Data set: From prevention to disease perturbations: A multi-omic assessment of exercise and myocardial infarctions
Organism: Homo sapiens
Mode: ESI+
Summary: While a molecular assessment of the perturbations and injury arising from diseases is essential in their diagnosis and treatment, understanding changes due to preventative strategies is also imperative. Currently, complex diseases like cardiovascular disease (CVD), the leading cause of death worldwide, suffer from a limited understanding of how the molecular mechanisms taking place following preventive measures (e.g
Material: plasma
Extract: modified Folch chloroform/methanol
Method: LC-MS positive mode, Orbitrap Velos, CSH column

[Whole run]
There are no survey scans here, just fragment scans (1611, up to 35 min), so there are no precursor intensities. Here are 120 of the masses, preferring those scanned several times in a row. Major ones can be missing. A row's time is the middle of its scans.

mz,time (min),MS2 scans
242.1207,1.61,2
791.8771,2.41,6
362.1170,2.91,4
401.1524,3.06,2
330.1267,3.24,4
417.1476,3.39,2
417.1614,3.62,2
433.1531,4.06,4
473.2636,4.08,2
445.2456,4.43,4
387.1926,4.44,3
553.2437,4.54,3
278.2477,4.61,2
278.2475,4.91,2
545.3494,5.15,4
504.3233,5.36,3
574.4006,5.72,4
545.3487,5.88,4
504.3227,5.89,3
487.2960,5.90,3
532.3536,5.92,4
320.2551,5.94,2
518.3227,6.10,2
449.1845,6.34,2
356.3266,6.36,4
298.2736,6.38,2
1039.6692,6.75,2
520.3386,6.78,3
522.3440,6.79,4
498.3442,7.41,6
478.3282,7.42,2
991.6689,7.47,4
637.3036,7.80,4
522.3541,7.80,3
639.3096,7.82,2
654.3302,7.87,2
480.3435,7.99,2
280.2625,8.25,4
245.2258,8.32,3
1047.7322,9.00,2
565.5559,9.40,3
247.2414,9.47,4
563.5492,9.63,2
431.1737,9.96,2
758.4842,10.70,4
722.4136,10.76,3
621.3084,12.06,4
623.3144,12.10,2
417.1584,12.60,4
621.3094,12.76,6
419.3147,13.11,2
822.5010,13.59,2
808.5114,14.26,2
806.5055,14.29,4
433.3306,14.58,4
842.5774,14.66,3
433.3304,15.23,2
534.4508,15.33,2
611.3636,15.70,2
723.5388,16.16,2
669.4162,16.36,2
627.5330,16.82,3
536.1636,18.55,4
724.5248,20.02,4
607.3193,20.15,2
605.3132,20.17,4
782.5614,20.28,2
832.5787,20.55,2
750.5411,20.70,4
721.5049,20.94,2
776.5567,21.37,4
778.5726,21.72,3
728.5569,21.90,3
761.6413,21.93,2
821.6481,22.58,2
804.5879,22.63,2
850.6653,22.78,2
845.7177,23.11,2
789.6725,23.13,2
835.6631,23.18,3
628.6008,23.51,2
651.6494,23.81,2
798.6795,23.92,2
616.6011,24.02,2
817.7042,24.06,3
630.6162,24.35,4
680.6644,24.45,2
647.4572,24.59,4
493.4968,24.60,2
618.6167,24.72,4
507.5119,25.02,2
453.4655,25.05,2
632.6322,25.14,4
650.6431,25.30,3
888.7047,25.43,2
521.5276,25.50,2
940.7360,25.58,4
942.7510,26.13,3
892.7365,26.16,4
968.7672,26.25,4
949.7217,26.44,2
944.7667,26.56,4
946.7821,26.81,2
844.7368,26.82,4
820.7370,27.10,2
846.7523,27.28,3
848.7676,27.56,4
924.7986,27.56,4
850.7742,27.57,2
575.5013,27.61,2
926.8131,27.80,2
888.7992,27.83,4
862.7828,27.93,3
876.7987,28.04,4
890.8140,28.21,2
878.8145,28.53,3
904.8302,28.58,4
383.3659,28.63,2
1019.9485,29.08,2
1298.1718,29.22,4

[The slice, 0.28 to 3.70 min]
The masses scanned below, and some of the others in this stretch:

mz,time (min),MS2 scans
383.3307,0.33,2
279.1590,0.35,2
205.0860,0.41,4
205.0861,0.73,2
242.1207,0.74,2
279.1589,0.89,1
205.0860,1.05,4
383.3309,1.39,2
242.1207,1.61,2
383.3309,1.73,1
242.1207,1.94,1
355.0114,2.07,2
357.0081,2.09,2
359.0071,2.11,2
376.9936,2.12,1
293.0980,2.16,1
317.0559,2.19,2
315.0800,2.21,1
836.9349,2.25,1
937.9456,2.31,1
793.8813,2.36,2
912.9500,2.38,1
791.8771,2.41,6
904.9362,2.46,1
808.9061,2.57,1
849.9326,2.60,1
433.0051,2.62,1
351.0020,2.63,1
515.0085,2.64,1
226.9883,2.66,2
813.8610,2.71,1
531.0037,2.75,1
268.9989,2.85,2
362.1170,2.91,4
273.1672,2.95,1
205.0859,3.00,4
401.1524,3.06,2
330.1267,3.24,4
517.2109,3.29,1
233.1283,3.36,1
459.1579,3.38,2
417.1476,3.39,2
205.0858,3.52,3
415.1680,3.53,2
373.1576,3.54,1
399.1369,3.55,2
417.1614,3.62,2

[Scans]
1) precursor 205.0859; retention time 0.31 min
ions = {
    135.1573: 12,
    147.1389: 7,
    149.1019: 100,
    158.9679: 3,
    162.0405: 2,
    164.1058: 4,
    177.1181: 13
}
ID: Best ion formula, uncertain: C12H13O3+. This scan alone may not settle the call. Some main peaks are unassigned, so the spectrum may be mixed.

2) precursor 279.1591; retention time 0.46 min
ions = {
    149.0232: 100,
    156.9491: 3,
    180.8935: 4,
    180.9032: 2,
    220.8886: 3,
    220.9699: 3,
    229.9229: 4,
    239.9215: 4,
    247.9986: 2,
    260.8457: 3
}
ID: Ion C16H23O4+, likely [M+H]+ of C16H22O4; structure open. Class: Benzene and substituted derivatives. This scan alone may not settle the call.
Peak formulas, by exact mass:
  149.0232: C8H5O3+

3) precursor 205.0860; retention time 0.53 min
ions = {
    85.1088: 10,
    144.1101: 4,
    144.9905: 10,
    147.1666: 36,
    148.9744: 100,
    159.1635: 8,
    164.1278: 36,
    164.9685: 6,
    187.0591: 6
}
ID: Best ion formula, uncertain: C12H13O3+. This scan alone may not settle the call. Some main peaks are unassigned, so the spectrum may be mixed.

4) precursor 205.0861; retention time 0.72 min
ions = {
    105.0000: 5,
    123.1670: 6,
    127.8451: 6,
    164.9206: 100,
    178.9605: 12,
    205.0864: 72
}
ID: Best ion formula, uncertain: C12H13O3+. This scan alone may not settle the call.

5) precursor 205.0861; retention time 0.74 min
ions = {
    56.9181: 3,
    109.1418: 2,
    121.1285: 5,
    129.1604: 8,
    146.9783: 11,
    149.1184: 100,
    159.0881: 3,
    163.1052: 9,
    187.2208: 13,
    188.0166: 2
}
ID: Best ion formula, uncertain: C12H13O3+. This scan alone may not settle the call. Some main peaks are unassigned, so the spectrum may be mixed.

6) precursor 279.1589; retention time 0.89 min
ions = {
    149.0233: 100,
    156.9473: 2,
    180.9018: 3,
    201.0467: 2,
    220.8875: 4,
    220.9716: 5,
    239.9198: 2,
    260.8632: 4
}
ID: Formula candidates: C16H23O4+ 0.60. If right, neutral C16H22O4, [M+H]+. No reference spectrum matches.

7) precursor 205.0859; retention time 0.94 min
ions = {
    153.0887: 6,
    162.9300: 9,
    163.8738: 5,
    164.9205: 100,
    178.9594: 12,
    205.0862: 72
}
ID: Best ion formula, uncertain: C12H13O3+. This scan alone may not settle the call.

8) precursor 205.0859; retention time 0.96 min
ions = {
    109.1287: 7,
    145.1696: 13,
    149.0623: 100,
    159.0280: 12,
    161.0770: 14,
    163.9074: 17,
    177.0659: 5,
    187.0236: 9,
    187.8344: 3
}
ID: Best ion formula, uncertain: C12H13O3+. This scan alone may not settle the call. Some main peaks are unassigned, so the spectrum may be mixed.

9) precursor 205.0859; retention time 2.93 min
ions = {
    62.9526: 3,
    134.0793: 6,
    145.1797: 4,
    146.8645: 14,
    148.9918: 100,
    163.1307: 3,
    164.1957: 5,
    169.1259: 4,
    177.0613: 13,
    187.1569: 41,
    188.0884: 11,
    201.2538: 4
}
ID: Best ion formula, uncertain: C12H13O3+. This scan alone may not settle the call. Some main peaks are unassigned, so the spectrum may be mixed.

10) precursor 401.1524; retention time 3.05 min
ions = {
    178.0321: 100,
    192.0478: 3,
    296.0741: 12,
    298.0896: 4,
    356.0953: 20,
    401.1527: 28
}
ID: Tentatively CC(=O)OC1C(=O)N(CCN(C)C)c2ccccc2SC1c1ccc(O)cc1 (C21H24N2O4S, [M+H]+). Class: Benzothiazepines.
Peak formulas, by exact mass:
  178.0321: C9H8NOS+
  296.0741: C17H14NO2S+
  298.0896: C17H16NO2S+
  356.0953: C19H18NO4S+
  401.1527: C21H25N2O4S+ (precursor)
Possible structures for C21H24N2O4S [M+H]+ (probability):
  CC(=O)OC1C(=O)N(CCN(C)C)c2ccccc2SC1c1ccc(O)cc1, p=55%
  N-Desmethyl Diltiazem, CNCCN1C(=O)C(OC(C)=O)C(c2ccc(OC)cc2)Sc2ccccc21, p=13%
  something else, p=32%

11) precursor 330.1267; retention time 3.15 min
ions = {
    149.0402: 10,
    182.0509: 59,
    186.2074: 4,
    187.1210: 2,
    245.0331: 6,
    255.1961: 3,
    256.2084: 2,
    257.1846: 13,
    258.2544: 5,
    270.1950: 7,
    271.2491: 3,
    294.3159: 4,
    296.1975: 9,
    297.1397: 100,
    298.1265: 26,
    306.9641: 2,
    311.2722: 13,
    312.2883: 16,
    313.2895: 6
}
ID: Composition C17H20N3O2S+; not identified further. This scan alone may not settle the call.

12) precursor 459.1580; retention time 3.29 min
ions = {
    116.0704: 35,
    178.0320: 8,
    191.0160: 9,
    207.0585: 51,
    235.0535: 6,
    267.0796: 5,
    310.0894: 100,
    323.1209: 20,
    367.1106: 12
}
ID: Ion C23H27N2O6S+, likely [M+H]+ of C23H26N2O6S; structure open.
Peak formulas, by exact mass:
  116.0704: C5H10NO2+
  178.0320: C9H8NOS+
  191.0160: C10H7O2S+
  207.0585: C10H11N2OS+
  310.0894: C18H16NO2S+
  323.1209: C19H19N2OS+
  367.1106: C20H19N2O3S+
Possible structures for C23H26N2O6S [M+H]+ (probability):
  COC(=O)N(C)CCN1C(=O)C(OC(C)=O)C(c2ccc(OC)cc2)Sc2ccccc21 (in silico), p=22%
  something else, p=78%

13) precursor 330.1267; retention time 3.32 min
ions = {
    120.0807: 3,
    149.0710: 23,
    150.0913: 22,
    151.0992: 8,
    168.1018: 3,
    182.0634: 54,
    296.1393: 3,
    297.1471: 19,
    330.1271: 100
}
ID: [M+H]+ of Ufiprazole (C17H19N3O2S); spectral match. COc1ccc2nc(SCc3ncc(C)c(OC)c3C)[nH]c2c1. Class: Organoheterocyclic compounds / Benzimidazoles.
Peak formulas, by exact mass:
  149.0710: C8H9N2O+ from *c1nc2ccc(OC)cc2[nH]1
  150.0913: C9H12NO+ from *Cc1ncc(C)c(OC)c1C
  151.0992: C9H13NO+•
  168.1018: C9H14NO2+
  182.0634: C9H12NOS+ from *SCc1ncc(C)c(OC)c1C
  297.1471: C17H19N3O2+•
  330.1271: C17H20N3O2S+ (precursor)

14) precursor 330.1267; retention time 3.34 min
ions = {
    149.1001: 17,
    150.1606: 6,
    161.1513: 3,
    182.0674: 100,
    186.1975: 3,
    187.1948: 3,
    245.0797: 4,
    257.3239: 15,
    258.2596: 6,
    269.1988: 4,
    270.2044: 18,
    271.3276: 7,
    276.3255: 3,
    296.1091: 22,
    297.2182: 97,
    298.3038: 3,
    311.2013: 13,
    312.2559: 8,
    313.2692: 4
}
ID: Best ion formula, uncertain: C17H20N3O2S+.

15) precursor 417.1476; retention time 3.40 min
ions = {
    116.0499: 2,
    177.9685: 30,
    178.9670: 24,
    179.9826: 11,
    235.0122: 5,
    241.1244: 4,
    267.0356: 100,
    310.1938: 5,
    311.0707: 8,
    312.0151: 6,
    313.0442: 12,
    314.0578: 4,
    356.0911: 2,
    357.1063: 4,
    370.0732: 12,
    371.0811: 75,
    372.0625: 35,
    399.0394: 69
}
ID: Best ion formula, uncertain: C21H23ClFN4O2+.

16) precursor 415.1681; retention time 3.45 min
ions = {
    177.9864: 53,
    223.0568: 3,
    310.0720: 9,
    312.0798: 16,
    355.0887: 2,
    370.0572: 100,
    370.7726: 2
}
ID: Best ion formula, uncertain: C22H27N2O4S+. This scan alone may not settle the call. Some main peaks are unassigned, so the spectrum may be mixed.

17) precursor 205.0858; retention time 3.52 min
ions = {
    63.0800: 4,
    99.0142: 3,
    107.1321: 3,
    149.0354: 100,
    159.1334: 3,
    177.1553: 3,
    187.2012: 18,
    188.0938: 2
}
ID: Best ion formula, uncertain: C12H13O3+. This scan alone may not settle the call. Some main peaks are unassigned, so the spectrum may be mixed.

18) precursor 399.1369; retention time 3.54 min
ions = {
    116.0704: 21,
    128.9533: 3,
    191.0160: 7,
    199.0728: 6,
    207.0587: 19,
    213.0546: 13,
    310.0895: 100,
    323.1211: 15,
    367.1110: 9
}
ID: Best ion formula, uncertain: C21H23N2O4S+.
Peak formulas, by exact mass:
  116.0704: C5H10NO2+
  191.0160: C10H7O2S+
  207.0587: C10H11N2OS+
  213.0546: C13H9O3+
  310.0895: C18H16NO2S+
  323.1211: C19H19N2OS+
  367.1110: C20H19N2O3S+

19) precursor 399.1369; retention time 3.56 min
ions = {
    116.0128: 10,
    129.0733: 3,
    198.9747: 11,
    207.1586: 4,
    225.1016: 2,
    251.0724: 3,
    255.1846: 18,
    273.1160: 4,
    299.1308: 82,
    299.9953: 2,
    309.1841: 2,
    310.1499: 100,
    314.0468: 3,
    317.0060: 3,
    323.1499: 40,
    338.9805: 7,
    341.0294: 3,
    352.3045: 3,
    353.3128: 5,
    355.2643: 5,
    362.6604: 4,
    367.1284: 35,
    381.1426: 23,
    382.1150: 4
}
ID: Best ion formula, uncertain: C21H23N2O4S+. This scan alone may not settle the call.

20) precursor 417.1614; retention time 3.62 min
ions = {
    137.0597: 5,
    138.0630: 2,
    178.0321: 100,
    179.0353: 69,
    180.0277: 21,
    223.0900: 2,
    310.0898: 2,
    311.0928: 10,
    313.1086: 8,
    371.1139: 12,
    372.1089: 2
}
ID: Formula candidates: C17H29N4O4S2+ 0.15. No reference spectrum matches.

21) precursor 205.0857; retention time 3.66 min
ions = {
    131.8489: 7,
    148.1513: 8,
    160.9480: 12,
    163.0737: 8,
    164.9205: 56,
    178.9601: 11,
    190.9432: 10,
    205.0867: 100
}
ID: Best ion formula, uncertain: C12H13O3+. This scan alone may not settle the call.

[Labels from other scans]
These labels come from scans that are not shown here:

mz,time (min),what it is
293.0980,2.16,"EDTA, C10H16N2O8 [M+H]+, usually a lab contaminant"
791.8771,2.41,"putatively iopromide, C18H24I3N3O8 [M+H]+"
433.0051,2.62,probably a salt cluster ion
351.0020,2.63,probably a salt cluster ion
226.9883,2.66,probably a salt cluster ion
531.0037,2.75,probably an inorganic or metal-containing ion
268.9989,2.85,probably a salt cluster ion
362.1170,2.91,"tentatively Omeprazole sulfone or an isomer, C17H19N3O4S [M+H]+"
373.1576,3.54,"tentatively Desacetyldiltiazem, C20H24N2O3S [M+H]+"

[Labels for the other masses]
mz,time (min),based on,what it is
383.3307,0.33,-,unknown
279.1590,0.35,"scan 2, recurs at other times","probably C16H22O4 [M+H]+ (perhaps background, or a peak's tail)"
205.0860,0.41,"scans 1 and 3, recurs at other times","tentatively C12H13O3+ (the spectrum may be mixed) (perhaps background, or a peak's tail)"
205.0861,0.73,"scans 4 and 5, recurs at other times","tentatively C12H13O3+ (perhaps background, or a peak's tail)"
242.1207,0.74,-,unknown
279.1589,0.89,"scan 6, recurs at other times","unknown (perhaps background, or a peak's tail)"
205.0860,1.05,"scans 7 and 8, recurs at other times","tentatively C12H13O3+ (perhaps background, or a peak's tail)"
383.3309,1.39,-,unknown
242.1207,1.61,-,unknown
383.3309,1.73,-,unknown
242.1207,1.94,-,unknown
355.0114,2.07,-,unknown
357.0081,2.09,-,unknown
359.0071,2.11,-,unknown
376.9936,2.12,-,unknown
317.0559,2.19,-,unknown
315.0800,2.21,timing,"probably [M+Na]+ of the molecule that gives 293.0980 (EDTA), usually a lab contaminant"
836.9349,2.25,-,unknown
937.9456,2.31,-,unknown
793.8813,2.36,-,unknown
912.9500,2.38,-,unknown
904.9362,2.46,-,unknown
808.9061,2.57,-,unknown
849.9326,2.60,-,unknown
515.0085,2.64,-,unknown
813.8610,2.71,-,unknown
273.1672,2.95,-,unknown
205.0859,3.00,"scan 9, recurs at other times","tentatively C12H13O3+ (the spectrum may be mixed) (perhaps background, or a peak's tail)"
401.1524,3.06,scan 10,"tentatively CC(=O)OC1C(=O)N(CCN(C)C)c2ccccc2SC1c1ccc(O)cc1, C21H24N2O4S [M+H]+"
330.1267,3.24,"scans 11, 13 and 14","putatively Ufiprazole, C17H19N3O2S [M+H]+"
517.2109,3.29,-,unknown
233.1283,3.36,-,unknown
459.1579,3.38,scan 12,probably C23H26N2O6S [M+H]+
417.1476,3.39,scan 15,tentatively C21H23ClFN4O2+
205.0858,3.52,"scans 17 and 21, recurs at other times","tentatively C12H13O3+ (the spectrum may be mixed) (perhaps background, or a peak's tail)"
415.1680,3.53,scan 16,tentatively C22H27N2O4S+ (the spectrum may be mixed)
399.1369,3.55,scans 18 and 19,tentatively C21H23N2O4S+
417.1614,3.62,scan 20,unknown

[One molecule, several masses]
- At 2.16 min, 2 masses probably come from one molecule, EDTA (C10H16N2O8), usually a lab contaminant: 293.0980 [M+H]+ and 315.0800 [M+Na]+.